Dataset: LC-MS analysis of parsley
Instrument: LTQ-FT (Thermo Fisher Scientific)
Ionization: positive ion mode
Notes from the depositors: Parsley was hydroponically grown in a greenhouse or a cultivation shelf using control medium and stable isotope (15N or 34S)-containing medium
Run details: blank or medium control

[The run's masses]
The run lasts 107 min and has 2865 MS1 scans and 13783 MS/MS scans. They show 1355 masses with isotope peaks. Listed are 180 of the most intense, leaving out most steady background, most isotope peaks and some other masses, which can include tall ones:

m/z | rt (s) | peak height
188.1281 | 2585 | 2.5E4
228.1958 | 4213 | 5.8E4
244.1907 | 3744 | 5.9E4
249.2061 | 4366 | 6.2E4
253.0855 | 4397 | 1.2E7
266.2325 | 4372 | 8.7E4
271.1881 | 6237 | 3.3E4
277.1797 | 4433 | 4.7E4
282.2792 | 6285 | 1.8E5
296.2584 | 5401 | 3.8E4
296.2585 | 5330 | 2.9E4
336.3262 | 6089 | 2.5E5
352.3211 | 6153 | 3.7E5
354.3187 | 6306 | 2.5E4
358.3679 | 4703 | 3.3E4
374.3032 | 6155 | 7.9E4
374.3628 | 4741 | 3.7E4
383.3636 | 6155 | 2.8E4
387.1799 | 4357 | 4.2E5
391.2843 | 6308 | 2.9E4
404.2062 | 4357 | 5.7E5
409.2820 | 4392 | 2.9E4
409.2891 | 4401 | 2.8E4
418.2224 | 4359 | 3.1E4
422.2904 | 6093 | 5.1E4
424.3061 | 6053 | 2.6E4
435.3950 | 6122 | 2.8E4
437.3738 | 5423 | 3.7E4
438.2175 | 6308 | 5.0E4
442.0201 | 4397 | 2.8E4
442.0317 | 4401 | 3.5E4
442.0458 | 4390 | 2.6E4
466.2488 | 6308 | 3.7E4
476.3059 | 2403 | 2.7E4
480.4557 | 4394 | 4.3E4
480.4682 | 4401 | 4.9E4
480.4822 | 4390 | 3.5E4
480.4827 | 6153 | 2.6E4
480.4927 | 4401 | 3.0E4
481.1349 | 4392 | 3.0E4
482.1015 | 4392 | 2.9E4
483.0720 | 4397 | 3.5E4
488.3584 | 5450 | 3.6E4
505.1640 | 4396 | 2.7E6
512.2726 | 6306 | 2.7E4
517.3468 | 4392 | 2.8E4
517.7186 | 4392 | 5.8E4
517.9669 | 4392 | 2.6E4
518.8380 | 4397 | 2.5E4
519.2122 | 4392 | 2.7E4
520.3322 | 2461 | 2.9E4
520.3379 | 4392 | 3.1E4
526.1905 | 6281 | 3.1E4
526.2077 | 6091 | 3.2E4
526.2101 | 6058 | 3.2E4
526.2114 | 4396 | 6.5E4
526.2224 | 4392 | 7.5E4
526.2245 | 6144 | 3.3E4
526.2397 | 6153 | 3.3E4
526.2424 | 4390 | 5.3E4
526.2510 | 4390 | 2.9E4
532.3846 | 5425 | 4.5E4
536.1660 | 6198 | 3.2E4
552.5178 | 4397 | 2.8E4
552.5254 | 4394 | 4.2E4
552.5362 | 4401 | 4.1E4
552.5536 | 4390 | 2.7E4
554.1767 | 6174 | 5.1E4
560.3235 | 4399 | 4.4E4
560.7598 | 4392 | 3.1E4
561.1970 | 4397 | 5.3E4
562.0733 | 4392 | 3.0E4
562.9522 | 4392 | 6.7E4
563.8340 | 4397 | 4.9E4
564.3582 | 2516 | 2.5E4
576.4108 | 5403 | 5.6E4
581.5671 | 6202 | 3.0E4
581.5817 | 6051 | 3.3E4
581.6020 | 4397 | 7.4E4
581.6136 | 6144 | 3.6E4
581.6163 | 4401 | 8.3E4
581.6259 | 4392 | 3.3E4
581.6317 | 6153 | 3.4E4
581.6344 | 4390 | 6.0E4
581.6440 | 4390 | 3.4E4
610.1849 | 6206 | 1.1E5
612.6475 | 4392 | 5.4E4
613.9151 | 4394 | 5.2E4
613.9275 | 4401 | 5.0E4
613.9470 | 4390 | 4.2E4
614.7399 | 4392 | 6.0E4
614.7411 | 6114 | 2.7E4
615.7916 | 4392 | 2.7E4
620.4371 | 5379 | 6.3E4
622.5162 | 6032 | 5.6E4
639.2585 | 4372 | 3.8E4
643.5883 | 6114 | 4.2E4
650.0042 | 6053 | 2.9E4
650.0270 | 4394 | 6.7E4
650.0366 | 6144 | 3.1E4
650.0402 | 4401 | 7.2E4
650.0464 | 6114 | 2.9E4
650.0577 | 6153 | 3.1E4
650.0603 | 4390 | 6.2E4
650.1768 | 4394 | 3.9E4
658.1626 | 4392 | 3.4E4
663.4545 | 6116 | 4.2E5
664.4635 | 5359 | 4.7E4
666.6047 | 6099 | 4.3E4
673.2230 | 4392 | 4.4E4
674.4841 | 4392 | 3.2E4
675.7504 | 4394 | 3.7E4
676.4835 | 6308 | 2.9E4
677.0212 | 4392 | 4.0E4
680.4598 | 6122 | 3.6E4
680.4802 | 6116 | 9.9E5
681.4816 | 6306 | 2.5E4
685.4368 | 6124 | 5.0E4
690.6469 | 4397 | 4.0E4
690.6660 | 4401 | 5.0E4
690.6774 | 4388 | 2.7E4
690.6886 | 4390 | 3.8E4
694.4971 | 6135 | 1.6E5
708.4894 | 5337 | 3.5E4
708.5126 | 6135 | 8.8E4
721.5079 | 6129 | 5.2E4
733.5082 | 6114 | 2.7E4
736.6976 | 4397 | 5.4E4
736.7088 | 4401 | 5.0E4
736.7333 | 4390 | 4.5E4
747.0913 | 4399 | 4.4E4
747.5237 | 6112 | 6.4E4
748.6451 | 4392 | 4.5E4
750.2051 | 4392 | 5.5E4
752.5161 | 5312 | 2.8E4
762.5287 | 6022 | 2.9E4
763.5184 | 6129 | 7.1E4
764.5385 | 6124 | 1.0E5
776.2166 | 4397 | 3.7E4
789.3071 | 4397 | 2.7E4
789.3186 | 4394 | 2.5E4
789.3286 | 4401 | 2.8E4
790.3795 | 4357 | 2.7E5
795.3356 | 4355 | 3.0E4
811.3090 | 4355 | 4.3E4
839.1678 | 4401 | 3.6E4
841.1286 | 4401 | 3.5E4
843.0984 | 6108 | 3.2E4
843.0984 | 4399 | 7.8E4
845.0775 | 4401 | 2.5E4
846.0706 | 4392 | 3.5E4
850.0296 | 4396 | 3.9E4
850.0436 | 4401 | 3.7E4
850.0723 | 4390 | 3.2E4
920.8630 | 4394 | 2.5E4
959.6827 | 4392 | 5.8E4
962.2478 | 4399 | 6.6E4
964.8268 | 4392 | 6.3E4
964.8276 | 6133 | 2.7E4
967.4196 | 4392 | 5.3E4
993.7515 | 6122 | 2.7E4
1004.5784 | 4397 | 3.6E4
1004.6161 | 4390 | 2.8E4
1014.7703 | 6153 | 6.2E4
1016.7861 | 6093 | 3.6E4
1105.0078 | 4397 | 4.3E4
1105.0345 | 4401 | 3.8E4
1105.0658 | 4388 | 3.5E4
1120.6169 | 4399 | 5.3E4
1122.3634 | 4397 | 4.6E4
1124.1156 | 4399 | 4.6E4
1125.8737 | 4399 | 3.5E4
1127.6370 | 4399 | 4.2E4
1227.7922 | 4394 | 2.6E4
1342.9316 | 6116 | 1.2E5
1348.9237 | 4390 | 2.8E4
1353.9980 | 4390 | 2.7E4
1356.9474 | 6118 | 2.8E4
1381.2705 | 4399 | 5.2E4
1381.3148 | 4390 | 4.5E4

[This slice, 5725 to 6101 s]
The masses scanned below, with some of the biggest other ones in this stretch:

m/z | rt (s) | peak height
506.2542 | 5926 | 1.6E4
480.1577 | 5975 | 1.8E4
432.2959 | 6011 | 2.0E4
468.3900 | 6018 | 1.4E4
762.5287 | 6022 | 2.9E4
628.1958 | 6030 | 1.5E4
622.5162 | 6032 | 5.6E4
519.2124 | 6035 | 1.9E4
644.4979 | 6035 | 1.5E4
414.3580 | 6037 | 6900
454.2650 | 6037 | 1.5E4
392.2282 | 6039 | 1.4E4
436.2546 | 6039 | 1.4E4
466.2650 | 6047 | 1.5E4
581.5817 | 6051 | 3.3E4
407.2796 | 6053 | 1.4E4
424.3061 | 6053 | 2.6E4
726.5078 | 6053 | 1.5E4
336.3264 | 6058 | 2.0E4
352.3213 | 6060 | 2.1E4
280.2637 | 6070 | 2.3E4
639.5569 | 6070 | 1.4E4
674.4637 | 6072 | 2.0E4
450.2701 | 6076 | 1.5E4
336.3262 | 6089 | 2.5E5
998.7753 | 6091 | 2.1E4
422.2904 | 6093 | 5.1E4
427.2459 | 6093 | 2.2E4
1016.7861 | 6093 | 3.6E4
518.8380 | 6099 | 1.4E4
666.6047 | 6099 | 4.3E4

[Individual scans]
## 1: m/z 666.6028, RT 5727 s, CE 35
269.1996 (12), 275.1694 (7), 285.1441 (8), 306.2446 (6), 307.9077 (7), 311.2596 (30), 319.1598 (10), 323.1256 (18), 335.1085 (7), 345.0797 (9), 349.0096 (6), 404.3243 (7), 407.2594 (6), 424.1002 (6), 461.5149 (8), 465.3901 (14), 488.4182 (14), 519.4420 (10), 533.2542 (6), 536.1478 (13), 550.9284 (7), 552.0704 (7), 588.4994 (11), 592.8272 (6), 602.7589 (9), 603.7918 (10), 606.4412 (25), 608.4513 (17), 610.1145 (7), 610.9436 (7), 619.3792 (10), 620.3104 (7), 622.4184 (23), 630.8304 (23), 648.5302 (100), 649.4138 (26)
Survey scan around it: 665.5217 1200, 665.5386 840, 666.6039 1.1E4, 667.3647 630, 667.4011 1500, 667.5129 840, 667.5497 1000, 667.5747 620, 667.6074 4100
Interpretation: Ion formula probably C41H80NO5+. Much of the strong signal is not assigned to this ion.

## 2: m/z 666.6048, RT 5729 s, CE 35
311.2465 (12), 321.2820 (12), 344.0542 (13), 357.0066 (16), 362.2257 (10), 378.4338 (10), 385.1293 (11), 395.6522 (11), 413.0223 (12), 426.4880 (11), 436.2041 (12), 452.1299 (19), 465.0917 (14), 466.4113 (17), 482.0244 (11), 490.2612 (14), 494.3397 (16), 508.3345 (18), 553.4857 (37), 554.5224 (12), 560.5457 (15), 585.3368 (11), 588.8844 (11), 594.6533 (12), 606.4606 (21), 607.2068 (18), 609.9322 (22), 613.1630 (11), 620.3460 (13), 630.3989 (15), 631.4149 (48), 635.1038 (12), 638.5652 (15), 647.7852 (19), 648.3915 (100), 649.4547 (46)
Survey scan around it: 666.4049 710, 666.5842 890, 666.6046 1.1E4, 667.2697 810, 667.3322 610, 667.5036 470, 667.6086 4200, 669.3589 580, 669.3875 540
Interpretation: Ion formula probably C41H80NO5+. A better scan would help confirm this. Much of the strong signal is not assigned to this ion.

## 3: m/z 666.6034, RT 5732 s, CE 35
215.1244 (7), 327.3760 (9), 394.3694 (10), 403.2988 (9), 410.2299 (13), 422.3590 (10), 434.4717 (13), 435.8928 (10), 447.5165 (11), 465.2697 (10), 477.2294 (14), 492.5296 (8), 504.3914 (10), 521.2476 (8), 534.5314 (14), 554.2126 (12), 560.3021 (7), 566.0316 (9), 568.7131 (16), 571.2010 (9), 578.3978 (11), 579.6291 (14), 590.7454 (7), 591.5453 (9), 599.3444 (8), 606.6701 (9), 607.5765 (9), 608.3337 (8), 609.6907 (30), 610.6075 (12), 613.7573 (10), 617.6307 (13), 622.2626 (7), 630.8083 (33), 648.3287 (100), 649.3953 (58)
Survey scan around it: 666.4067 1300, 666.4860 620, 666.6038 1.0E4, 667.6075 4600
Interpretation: Ion formula probably C41H80NO5+. A better scan would help confirm this. Much of the strong signal is not assigned to this ion.

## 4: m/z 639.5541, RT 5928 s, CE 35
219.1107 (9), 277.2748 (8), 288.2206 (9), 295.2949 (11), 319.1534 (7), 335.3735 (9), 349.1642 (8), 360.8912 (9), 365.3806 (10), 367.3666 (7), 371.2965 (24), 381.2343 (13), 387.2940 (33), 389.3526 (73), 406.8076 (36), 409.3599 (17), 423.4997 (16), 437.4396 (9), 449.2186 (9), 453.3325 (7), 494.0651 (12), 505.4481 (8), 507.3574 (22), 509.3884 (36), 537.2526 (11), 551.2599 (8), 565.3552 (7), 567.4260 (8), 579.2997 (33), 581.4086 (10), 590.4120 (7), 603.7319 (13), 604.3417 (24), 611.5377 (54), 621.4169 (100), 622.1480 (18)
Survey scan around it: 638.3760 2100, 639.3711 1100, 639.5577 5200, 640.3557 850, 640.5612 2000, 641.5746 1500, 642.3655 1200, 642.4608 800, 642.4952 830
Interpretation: Ion formula probably C39H75O6+. A better scan would help confirm this. Much of the strong signal is not assigned to this ion.

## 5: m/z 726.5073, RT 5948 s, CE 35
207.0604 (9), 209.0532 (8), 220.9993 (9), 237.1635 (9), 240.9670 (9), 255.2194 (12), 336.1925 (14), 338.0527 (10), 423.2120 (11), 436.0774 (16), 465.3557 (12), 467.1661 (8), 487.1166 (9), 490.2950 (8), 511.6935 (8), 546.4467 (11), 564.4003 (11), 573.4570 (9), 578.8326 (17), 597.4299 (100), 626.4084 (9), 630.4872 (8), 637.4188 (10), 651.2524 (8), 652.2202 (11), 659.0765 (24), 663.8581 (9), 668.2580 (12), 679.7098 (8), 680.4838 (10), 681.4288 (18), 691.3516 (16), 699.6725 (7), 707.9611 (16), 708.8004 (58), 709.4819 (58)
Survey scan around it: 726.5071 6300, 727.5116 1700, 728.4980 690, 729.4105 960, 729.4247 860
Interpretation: Neutral losses: NH3 to 709.4819, C6H12O6 to 546.4467.

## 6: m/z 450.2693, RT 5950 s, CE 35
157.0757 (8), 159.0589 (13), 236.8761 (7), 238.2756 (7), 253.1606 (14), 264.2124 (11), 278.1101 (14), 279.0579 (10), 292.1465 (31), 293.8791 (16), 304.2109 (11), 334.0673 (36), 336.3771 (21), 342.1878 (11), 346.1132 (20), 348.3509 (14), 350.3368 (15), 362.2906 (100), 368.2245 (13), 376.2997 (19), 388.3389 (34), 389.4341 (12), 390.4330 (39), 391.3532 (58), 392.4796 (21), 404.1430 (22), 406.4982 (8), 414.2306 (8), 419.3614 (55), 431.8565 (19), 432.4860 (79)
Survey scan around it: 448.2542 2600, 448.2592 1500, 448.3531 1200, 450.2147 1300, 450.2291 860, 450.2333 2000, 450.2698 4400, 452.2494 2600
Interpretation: Neutral losses: C6H10O4 to 304.2109.

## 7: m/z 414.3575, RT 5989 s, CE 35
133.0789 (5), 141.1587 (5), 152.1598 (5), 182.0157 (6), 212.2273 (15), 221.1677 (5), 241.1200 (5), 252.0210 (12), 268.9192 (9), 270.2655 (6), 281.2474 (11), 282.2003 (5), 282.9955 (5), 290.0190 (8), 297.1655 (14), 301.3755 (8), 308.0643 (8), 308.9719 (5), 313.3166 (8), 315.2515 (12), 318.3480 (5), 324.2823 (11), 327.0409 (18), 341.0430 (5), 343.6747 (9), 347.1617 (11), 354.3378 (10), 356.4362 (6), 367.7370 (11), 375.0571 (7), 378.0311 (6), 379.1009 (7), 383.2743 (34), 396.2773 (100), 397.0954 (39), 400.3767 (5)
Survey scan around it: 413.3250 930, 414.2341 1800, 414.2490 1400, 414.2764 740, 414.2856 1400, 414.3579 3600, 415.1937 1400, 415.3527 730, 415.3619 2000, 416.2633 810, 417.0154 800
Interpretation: Ion formula probably C24H48NO4+. Much of the strong signal is not assigned to this ion. The spectrum may be mixed.

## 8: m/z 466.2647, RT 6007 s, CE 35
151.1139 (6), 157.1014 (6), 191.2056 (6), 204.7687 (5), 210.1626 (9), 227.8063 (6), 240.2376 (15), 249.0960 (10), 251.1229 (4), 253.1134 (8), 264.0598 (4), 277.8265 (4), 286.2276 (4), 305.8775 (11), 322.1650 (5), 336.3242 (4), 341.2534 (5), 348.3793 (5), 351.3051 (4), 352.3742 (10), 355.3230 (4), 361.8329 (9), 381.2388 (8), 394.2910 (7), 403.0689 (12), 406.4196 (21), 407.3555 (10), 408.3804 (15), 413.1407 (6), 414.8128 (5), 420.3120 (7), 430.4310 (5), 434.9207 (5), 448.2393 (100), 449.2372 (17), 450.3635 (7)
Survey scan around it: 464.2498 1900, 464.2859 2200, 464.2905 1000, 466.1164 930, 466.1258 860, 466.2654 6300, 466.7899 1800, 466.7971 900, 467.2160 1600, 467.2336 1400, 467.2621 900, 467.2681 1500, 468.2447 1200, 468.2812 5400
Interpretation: Neutral losses: NH3 to 449.2372.

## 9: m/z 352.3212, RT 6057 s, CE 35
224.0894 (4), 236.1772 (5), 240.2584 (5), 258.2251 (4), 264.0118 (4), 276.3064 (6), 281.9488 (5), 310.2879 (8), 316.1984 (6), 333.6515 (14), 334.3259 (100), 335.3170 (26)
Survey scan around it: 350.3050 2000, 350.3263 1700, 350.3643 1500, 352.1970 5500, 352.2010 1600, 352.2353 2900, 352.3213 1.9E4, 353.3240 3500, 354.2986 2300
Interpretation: Ion formula probably C22H42NO2+. Much of the strong signal is not assigned to this ion.

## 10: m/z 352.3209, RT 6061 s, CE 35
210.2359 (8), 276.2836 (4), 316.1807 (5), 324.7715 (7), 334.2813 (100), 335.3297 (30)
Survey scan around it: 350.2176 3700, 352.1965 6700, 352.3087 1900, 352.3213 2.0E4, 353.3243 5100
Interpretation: Ion formula probably C22H42NO2+. A better scan would help confirm this. Much of the strong signal is not assigned to this ion.

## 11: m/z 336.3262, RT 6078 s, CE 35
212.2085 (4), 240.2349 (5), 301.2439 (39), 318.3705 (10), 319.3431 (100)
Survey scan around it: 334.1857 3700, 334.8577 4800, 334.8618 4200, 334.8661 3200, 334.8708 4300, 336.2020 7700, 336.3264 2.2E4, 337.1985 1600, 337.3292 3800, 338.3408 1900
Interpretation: Ion formula probably C22H42NO+. A better scan would help confirm this. Much of the strong signal is not assigned to this ion.

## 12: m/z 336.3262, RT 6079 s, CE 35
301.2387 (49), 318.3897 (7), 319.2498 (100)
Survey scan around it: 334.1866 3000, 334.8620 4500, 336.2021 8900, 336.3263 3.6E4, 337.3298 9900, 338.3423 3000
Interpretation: Ion formula probably C22H42NO+. A better scan would help confirm this. Much of the strong signal is not assigned to this ion.

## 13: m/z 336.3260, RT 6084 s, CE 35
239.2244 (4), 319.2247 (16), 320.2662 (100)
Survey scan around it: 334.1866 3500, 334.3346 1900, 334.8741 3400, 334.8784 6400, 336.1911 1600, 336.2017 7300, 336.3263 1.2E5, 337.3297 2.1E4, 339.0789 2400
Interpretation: Ion formula probably C22H42NO+. A better scan would help confirm this. Much of the strong signal is not assigned to this ion.

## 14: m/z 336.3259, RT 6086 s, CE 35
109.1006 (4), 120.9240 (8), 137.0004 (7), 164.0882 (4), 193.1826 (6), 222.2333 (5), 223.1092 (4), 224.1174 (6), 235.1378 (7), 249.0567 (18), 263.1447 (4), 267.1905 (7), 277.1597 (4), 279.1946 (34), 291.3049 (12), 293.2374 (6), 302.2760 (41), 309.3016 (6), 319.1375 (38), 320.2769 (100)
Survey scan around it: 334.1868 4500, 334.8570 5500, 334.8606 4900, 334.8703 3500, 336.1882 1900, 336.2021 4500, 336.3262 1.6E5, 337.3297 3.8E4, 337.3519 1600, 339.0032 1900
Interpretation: Ion formula probably C22H42NO+. A better scan would help confirm this. Much of the strong signal is not assigned to this ion.

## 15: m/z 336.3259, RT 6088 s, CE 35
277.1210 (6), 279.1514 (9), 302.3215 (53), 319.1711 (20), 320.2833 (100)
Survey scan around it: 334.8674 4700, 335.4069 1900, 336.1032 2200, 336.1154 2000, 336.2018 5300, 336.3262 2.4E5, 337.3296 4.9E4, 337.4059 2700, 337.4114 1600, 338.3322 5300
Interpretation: Ion formula probably C22H42NO+. A better scan would help confirm this. Much of the strong signal is not assigned to this ion.

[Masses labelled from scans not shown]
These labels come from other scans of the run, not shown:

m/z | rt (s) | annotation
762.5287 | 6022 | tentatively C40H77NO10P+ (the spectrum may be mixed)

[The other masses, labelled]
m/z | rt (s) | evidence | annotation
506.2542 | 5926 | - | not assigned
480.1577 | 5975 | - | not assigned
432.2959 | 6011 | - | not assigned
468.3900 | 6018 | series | probably a PEG-type polymer or detergent, one of a series with steps of C2H4O
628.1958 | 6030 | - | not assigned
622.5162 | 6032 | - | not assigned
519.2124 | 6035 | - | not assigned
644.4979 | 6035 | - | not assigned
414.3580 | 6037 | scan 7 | tentatively C24H48NO4+ (the spectrum may be mixed), in a PEG-type series, so probably a contaminant
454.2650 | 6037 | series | probably a PEG-type polymer or detergent, one of a series with steps of C2H4O
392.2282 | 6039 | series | probably a PEG-type polymer or detergent, one of a series with steps of C2H4O
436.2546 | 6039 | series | probably a PEG-type polymer or detergent, one of a series with steps of C2H4O
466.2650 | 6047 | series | probably a PEG-type polymer or detergent, one of a series with steps of C2H4O
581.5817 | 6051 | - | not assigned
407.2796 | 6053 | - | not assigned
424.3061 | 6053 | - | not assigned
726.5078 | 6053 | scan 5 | not assigned
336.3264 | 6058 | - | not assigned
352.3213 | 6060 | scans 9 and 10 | tentatively C22H42NO2+ (the spectrum may be mixed)
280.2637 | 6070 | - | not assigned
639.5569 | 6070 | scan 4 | tentatively C39H75O6+ (the spectrum may be mixed)
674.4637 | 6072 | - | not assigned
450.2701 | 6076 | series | probably a PEG-type polymer or detergent, one of a series with steps of C2H4O
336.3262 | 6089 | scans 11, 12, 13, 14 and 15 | tentatively C22H42NO+ (the spectrum may be mixed)
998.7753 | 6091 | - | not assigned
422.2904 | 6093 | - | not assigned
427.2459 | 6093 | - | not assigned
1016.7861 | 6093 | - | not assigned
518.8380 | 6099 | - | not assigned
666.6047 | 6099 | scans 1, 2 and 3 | tentatively C41H80NO5+ (the spectrum may be mixed)